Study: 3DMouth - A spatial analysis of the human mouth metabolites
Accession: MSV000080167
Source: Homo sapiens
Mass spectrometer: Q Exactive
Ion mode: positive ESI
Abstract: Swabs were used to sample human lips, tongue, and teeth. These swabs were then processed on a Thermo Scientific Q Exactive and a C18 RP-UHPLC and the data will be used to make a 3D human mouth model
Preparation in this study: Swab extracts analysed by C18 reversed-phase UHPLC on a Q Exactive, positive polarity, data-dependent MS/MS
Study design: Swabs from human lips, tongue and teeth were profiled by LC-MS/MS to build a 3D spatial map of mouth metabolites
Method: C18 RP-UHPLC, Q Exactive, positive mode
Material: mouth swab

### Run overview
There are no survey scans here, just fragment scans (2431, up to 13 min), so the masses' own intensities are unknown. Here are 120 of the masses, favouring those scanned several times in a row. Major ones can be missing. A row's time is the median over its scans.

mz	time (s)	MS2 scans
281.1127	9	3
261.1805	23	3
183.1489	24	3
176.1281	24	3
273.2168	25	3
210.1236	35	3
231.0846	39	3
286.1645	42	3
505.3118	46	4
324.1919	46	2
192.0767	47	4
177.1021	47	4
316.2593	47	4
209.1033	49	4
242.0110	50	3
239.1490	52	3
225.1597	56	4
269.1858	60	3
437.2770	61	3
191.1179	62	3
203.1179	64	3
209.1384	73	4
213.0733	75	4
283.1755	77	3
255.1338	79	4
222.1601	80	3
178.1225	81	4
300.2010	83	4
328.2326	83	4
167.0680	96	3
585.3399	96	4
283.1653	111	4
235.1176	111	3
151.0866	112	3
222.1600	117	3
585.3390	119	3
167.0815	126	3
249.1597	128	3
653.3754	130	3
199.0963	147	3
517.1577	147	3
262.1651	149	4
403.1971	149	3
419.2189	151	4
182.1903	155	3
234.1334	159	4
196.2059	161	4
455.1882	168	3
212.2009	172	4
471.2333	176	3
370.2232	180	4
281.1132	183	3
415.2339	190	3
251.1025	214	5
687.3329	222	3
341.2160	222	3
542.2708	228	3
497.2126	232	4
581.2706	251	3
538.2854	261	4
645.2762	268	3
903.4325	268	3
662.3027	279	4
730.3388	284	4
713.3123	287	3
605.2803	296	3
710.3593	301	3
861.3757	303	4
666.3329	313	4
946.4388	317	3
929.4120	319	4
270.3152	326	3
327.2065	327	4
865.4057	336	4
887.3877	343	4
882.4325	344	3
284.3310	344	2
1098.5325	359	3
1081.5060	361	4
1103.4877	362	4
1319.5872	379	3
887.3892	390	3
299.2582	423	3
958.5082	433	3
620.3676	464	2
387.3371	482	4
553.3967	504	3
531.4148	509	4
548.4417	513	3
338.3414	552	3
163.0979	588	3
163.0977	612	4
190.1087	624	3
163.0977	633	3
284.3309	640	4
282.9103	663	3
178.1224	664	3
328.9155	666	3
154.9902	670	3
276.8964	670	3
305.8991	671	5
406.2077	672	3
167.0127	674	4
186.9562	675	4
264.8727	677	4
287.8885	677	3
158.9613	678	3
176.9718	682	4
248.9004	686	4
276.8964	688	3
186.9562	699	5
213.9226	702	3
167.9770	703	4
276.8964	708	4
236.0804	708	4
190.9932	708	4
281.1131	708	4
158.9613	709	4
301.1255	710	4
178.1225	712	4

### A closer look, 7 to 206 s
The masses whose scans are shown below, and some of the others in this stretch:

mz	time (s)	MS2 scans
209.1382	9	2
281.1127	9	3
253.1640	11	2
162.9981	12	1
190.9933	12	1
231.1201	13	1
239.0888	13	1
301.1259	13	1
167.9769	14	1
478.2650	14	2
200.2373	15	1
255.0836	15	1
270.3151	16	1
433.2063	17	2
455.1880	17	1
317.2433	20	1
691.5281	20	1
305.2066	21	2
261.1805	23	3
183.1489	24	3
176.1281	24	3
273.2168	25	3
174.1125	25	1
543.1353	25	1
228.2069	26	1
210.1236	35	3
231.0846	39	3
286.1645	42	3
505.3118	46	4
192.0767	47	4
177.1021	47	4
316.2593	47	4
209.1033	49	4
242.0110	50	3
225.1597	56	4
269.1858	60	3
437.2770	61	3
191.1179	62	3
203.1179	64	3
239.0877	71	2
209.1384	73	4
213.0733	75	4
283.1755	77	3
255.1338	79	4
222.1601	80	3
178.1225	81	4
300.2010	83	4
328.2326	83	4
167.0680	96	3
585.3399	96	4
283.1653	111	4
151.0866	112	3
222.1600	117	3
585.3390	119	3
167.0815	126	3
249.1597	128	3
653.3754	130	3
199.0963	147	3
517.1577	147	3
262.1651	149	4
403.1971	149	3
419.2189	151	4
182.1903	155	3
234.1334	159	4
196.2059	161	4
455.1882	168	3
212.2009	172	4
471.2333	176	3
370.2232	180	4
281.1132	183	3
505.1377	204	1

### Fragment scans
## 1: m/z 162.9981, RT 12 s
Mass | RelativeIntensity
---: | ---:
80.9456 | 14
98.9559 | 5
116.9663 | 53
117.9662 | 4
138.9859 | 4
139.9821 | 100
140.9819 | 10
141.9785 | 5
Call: Reads as inorganic or metal-containing ion.

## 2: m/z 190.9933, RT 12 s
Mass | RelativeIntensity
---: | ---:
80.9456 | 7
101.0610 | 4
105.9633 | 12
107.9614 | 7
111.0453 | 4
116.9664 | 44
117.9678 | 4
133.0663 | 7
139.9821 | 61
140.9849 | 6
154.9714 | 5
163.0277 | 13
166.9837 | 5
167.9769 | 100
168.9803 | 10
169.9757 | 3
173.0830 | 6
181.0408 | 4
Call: Reads as inorganic or metal-containing ion.

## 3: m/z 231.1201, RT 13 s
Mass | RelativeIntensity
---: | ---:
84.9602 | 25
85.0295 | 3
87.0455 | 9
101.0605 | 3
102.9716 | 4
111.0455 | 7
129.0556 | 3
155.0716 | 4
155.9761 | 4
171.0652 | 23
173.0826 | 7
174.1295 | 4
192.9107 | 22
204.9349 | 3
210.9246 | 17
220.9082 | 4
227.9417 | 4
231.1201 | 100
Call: Ion formula probably C9H20NaO5+. A better scan would help confirm this.

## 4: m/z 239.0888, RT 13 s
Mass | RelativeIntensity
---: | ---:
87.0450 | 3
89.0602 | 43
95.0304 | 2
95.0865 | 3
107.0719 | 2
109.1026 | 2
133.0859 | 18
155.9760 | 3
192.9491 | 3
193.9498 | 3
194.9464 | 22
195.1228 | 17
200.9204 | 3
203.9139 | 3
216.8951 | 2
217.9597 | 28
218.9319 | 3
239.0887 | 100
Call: Ion formula C10H16NaO5+; adduct and structure open. Another ion of the same compound would help confirm this.

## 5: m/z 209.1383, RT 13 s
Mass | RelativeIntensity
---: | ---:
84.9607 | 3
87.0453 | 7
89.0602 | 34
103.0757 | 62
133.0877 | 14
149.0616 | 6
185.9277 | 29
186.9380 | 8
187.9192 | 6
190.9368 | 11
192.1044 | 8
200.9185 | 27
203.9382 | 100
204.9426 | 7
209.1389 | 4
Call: Ion formula C9H21O5+; adduct and structure open. Much of the strong signal is not assigned to this ion.

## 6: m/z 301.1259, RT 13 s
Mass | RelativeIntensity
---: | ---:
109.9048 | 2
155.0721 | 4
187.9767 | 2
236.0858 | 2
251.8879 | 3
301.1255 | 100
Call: Ion formula probably C12H22NaO7+. A better scan would help confirm this.

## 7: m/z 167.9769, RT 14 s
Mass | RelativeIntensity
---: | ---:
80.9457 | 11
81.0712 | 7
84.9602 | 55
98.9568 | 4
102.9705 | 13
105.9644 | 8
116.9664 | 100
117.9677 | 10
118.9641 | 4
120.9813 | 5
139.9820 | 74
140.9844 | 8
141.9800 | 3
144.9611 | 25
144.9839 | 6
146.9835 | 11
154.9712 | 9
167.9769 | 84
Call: Reads as inorganic or metal-containing ion.

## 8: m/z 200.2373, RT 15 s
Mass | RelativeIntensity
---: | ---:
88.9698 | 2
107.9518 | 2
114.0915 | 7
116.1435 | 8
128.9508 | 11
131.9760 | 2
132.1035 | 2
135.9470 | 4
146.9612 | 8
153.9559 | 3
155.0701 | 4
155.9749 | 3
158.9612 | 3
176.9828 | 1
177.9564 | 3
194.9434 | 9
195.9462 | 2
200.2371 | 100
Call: Ion formula probably C13H30N+. A better scan would help confirm this.

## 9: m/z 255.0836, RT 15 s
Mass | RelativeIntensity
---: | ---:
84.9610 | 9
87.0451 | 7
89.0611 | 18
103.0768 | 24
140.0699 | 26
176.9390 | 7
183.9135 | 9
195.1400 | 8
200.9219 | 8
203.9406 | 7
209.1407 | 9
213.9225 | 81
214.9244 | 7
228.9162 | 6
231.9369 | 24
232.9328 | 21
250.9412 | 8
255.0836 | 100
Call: Ion formula probably C10H16NaO6+. Another ion of the same compound would help confirm this.

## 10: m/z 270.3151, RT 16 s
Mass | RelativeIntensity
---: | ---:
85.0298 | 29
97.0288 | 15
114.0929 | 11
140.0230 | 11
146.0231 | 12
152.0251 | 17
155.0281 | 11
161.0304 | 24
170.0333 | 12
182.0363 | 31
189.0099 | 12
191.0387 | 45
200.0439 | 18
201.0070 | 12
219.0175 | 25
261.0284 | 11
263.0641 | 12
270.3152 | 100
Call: Ion formula probably C18H40N+. A better scan would help confirm this. Much of the strong signal is not assigned to this ion.

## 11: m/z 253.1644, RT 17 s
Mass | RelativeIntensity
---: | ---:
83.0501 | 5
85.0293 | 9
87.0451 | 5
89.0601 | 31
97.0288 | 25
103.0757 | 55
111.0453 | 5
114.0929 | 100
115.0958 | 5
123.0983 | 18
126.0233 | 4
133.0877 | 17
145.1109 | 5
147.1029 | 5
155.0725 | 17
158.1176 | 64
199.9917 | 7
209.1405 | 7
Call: Ion formula probably C11H25O6+. Much of the strong signal is not assigned to this ion.

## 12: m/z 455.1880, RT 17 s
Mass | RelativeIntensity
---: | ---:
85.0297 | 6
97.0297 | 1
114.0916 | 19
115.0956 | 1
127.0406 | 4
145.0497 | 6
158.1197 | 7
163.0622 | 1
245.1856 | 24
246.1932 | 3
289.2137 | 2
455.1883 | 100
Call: Ion formula probably C20H32NaO10+. Another ion of the same compound would help confirm this.

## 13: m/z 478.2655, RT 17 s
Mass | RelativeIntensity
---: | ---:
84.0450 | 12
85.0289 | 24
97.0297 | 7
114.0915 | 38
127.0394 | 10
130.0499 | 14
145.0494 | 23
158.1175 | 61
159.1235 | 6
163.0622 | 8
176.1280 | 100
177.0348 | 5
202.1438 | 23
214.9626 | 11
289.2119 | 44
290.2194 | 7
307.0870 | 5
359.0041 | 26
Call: Fragments with one fitting formula: 130.0499 C5H8NO3+, 97.0297 C5H5O2+, 85.0289 C4H5O2+, 84.0450 C4H6NO+.

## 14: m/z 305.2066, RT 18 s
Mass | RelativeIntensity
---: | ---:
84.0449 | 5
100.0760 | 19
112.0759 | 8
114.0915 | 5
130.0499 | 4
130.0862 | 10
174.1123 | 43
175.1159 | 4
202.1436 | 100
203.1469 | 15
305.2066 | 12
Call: Formula candidates: C14H29N2O5+ 0.65. Top candidate: [M+H]+ of C14H28N2O5. If C14H29N2O5+: assigned ions: 202.1436 C10H20NO3+, 174.1123 C8H16NO3+, 130.0862 C6H12NO2+, 114.0915 C6H12NO+, 112.0759 C6H10NO+, 100.0760 C5H10NO+, 84.0449 C4H6NO+.

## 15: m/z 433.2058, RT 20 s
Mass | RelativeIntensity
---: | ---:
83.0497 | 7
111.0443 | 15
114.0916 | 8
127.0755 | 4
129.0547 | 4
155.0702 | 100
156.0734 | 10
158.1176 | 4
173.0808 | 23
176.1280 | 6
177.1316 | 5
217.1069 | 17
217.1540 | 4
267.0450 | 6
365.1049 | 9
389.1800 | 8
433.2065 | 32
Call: Tentatively 1,4,7,14,17,20-hexaoxacyclohexacosane-8,13,21,26-tetrone, O=C1CCCCC(=O)OCCOCCOC(=O)CCCCC(=O)OCCOCCO1 (C20H32O10, [M+H]+). Class: Carboxylic acids and derivatives.
Annotated peaks: 83.0497 = C5H7O+; 111.0443 = C6H7O2+; 127.0755 = C7H11O2+; 129.0547 = C6H9O3+; 173.0808 = C8H13O4+; 217.1069 = C10H17O5+; 389.1800 = C18H29O9+ (loss of C2H4O); 433.2065 = C20H33O10+ precursor
Ranked candidates for C20H32O10 [M+H]+: 0.65 1,4,7,14,17,20-hexaoxacyclohexacosane-8,13,21,26-tetrone, O=C1CCCCC(=O)OCCOCCOC(=O)CCCCC(=O)OCCOCCO1; 0.35 not listed

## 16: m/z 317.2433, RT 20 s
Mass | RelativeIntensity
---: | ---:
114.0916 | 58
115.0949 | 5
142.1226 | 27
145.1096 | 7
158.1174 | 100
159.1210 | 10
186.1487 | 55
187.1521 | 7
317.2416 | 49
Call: Formula candidates: C16H33N2O4+ 0.73. Top candidate: [M+H]+ of C16H32N2O4. If C16H33N2O4+: assigned ions: 186.1487 C10H20NO2+, 158.1174 C8H16NO2+, 142.1226 C8H16NO+, 114.0916 C6H12NO+.

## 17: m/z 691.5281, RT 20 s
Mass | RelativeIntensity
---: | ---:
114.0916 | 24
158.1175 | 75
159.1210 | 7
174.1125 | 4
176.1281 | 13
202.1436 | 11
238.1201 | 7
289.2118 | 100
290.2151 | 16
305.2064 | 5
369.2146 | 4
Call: Reads as inorganic or metal-containing ion. A better scan would help confirm this.

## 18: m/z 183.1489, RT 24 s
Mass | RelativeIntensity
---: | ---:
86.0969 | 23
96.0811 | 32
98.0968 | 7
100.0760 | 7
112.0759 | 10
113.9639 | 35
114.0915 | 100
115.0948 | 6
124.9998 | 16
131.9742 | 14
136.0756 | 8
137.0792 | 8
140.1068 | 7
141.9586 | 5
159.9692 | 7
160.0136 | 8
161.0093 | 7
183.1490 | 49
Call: C10H19N2O+; most likely C10H18N2O as [M+H]+. No structure assigned.
Annotated peaks: 86.0969 = C5H12N+ (loss of C5H7NO); 96.0811 = C6H10N+ (loss of C4H9NO); 98.0968 = C6H12N+ (loss of C4H7NO); 100.0760 = C5H10NO+ (loss of C5H9N); 112.0759 = C6H10NO+ (loss of C4H9N); 114.0915 = C6H12NO+ (loss of C4H7N); 140.1068 = C8H14NO+ (loss of C2H5N); 183.1490 = C10H19N2O+ precursor

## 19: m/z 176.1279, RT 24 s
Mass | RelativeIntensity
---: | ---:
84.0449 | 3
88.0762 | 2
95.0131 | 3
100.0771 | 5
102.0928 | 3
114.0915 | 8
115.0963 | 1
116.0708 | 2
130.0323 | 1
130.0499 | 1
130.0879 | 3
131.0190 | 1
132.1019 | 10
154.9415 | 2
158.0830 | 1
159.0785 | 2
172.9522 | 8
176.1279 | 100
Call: C8H18NO3+; most likely C8H17NO3 as [M+H]+. No structure assigned.
Annotated peaks: 84.0449 = C4H6NO+; 88.0762 = C4H10NO+ (loss of C4H8O2); 100.0771 = C5H10NO+ (loss of C3H8O2); 102.0928 = C5H12NO+ (loss of C3H6O2); 114.0915 = C6H12NO+ (loss of C2H6O2); 116.0708 = C5H10NO2+ (loss of C3H8O); 132.1019 = C6H14NO2+ (loss of C2H4O); 176.1279 = C8H18NO3+ precursor
Ranked candidates for C8H18NO3 [M]+: 0.10 2-[4-(2-hydroxyethyl)morpholin-4-ium-4-yl]ethanol, OCC[N+]1(CCO)CCOCC1; 0.90 not listed

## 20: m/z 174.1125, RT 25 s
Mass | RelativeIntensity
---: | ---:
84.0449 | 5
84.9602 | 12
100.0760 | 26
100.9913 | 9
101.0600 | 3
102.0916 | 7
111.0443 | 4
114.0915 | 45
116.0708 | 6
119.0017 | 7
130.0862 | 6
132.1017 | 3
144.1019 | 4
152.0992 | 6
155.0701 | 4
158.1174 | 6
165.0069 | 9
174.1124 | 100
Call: C8H16NO3+; most likely C8H15NO3 as [M+H]+. No structure assigned.
Annotated peaks: 84.0449 = C4H6NO+ (loss of C4H10O2); 100.0760 = C5H10NO+ (loss of C3H6O2); 101.0600 = C5H9O2+ (loss of C3H7NO); 102.0916 = C5H12NO+ (loss of C3H4O2); 111.0443 = C6H7O2+; 114.0915 = C6H12NO+ (loss of C2H4O2); 116.0708 = C5H10NO2+ (loss of C3H6O); 130.0862 = C6H12NO2+ (loss of C2H4O); 132.1017 = C6H14NO2+ (loss of C2H2O); 144.1019 = C7H14NO2+ (loss of CH2O); 174.1124 = C8H16NO3+ precursor

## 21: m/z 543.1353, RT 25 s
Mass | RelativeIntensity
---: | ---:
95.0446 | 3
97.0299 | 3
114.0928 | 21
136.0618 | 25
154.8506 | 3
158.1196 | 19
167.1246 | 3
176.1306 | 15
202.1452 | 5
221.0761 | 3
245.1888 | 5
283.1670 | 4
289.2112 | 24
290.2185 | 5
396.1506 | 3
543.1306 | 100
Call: Fragments with one fitting formula: 114.0928 C6H12NO+, 97.0299 C5H5O2+.

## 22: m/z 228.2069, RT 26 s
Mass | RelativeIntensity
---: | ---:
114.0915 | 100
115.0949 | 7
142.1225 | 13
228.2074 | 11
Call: Ion formula probably C12H26N3O+.
Annotated peaks: 114.0915 = C6H12NO+; 142.1225 = C8H16NO+ (loss of C4H10N2); 228.2074 = C12H26N3O+ precursor

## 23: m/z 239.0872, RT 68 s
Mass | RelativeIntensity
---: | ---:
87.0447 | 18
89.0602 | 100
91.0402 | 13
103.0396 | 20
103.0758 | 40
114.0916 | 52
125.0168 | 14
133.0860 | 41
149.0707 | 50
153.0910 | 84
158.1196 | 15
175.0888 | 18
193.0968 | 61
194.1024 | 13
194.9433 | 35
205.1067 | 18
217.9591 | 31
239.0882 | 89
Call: Tentatively Lactone G (AA-DEG), O=C1CCCCC(=O)OCCOCCO1 (C10H16O5, [M+Na]+). Another ion of the same compound would help confirm this.
Annotated peaks: 87.0447 = C4H7O2+; 89.0602 = C4H9O2+; 91.0402 = C3H7O3+; 103.0396 = C4H7O3+; 103.0758 = C5H11O2+; 133.0860 = C6H13O3+; 153.0910 = C9H13O2+ (loss of CH3NaO3); 239.0882 = C10H16NaO5+ precursor

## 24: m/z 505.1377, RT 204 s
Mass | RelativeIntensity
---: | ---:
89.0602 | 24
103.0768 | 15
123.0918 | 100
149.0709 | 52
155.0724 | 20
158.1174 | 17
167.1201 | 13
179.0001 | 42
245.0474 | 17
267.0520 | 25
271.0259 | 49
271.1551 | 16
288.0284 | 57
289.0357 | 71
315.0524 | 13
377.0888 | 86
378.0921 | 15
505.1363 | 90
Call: Fragments with one fitting formula: 123.0918 C7H11N2+, 103.0768 C5H11O2+, 89.0602 C4H9O2+.

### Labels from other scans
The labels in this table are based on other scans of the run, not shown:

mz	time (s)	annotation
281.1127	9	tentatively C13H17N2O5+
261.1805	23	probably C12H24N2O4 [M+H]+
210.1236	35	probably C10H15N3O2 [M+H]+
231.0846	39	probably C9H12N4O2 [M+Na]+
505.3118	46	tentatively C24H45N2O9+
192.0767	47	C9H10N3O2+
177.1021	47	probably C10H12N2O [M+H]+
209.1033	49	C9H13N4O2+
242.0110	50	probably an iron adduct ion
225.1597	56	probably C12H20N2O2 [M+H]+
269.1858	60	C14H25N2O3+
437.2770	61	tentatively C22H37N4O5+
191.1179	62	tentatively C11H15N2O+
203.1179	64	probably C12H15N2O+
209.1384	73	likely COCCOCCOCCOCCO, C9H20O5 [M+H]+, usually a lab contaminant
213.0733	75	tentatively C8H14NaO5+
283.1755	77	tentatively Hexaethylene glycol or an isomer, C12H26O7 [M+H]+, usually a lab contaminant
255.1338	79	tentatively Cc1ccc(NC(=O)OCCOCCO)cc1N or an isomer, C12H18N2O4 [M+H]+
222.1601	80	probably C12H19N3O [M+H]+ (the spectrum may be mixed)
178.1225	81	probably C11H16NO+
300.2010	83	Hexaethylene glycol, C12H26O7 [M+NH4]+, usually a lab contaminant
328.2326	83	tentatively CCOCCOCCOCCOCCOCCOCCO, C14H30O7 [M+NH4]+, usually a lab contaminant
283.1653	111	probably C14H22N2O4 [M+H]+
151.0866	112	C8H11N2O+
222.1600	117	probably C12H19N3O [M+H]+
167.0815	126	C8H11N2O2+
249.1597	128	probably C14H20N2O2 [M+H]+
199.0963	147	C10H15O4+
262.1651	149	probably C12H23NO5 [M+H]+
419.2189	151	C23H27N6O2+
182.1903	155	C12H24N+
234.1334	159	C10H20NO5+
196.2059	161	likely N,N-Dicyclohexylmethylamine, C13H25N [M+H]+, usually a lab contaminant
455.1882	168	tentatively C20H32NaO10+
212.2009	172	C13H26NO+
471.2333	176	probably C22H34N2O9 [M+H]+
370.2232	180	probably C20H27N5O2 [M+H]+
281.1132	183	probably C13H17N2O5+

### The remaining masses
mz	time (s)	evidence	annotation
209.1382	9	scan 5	probably C9H21O5+ (the spectrum may be mixed)
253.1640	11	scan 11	tentatively C11H25O6+ (the spectrum may be mixed)
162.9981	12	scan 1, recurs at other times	probably an inorganic or metal-containing ion (perhaps background, or a peak's tail)
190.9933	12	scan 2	probably an inorganic or metal-containing ion
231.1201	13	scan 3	tentatively C9H20NaO5+
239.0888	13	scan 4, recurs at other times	probably C10H16NaO5+ (perhaps background, or a peak's tail)
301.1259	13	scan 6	tentatively C12H22NaO7+
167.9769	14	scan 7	probably an inorganic or metal-containing ion
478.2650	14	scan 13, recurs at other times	unknown (perhaps background, or a peak's tail)
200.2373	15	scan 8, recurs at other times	tentatively C13H30N+ (perhaps background, or a peak's tail)
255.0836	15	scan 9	tentatively C10H16NaO6+
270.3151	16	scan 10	tentatively C18H40N+ (the spectrum may be mixed)
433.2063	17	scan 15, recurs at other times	tentatively 1,4,7,14,17,20-hexaoxacyclohexacosane-8,13,21,26-tetrone, C20H32O10 [M+H]+, usually a lab contaminant (perhaps background, or a peak's tail)
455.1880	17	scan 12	tentatively C20H32NaO10+
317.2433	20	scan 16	unknown
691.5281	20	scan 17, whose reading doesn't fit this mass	unknown
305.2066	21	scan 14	unknown
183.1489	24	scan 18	probably C10H18N2O [M+H]+
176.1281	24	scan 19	probably C8H17NO3 [M+H]+
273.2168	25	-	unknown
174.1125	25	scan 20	probably C8H15NO3 [M+H]+
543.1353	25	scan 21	unknown
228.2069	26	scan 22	tentatively C12H26N3O+
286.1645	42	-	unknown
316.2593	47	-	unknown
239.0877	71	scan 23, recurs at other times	tentatively Lactone G (AA-DEG), C10H16O5 [M+Na]+, usually a lab contaminant (perhaps background, or a peak's tail)
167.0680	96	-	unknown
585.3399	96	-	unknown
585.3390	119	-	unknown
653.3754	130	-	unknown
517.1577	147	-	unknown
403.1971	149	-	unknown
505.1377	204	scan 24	unknown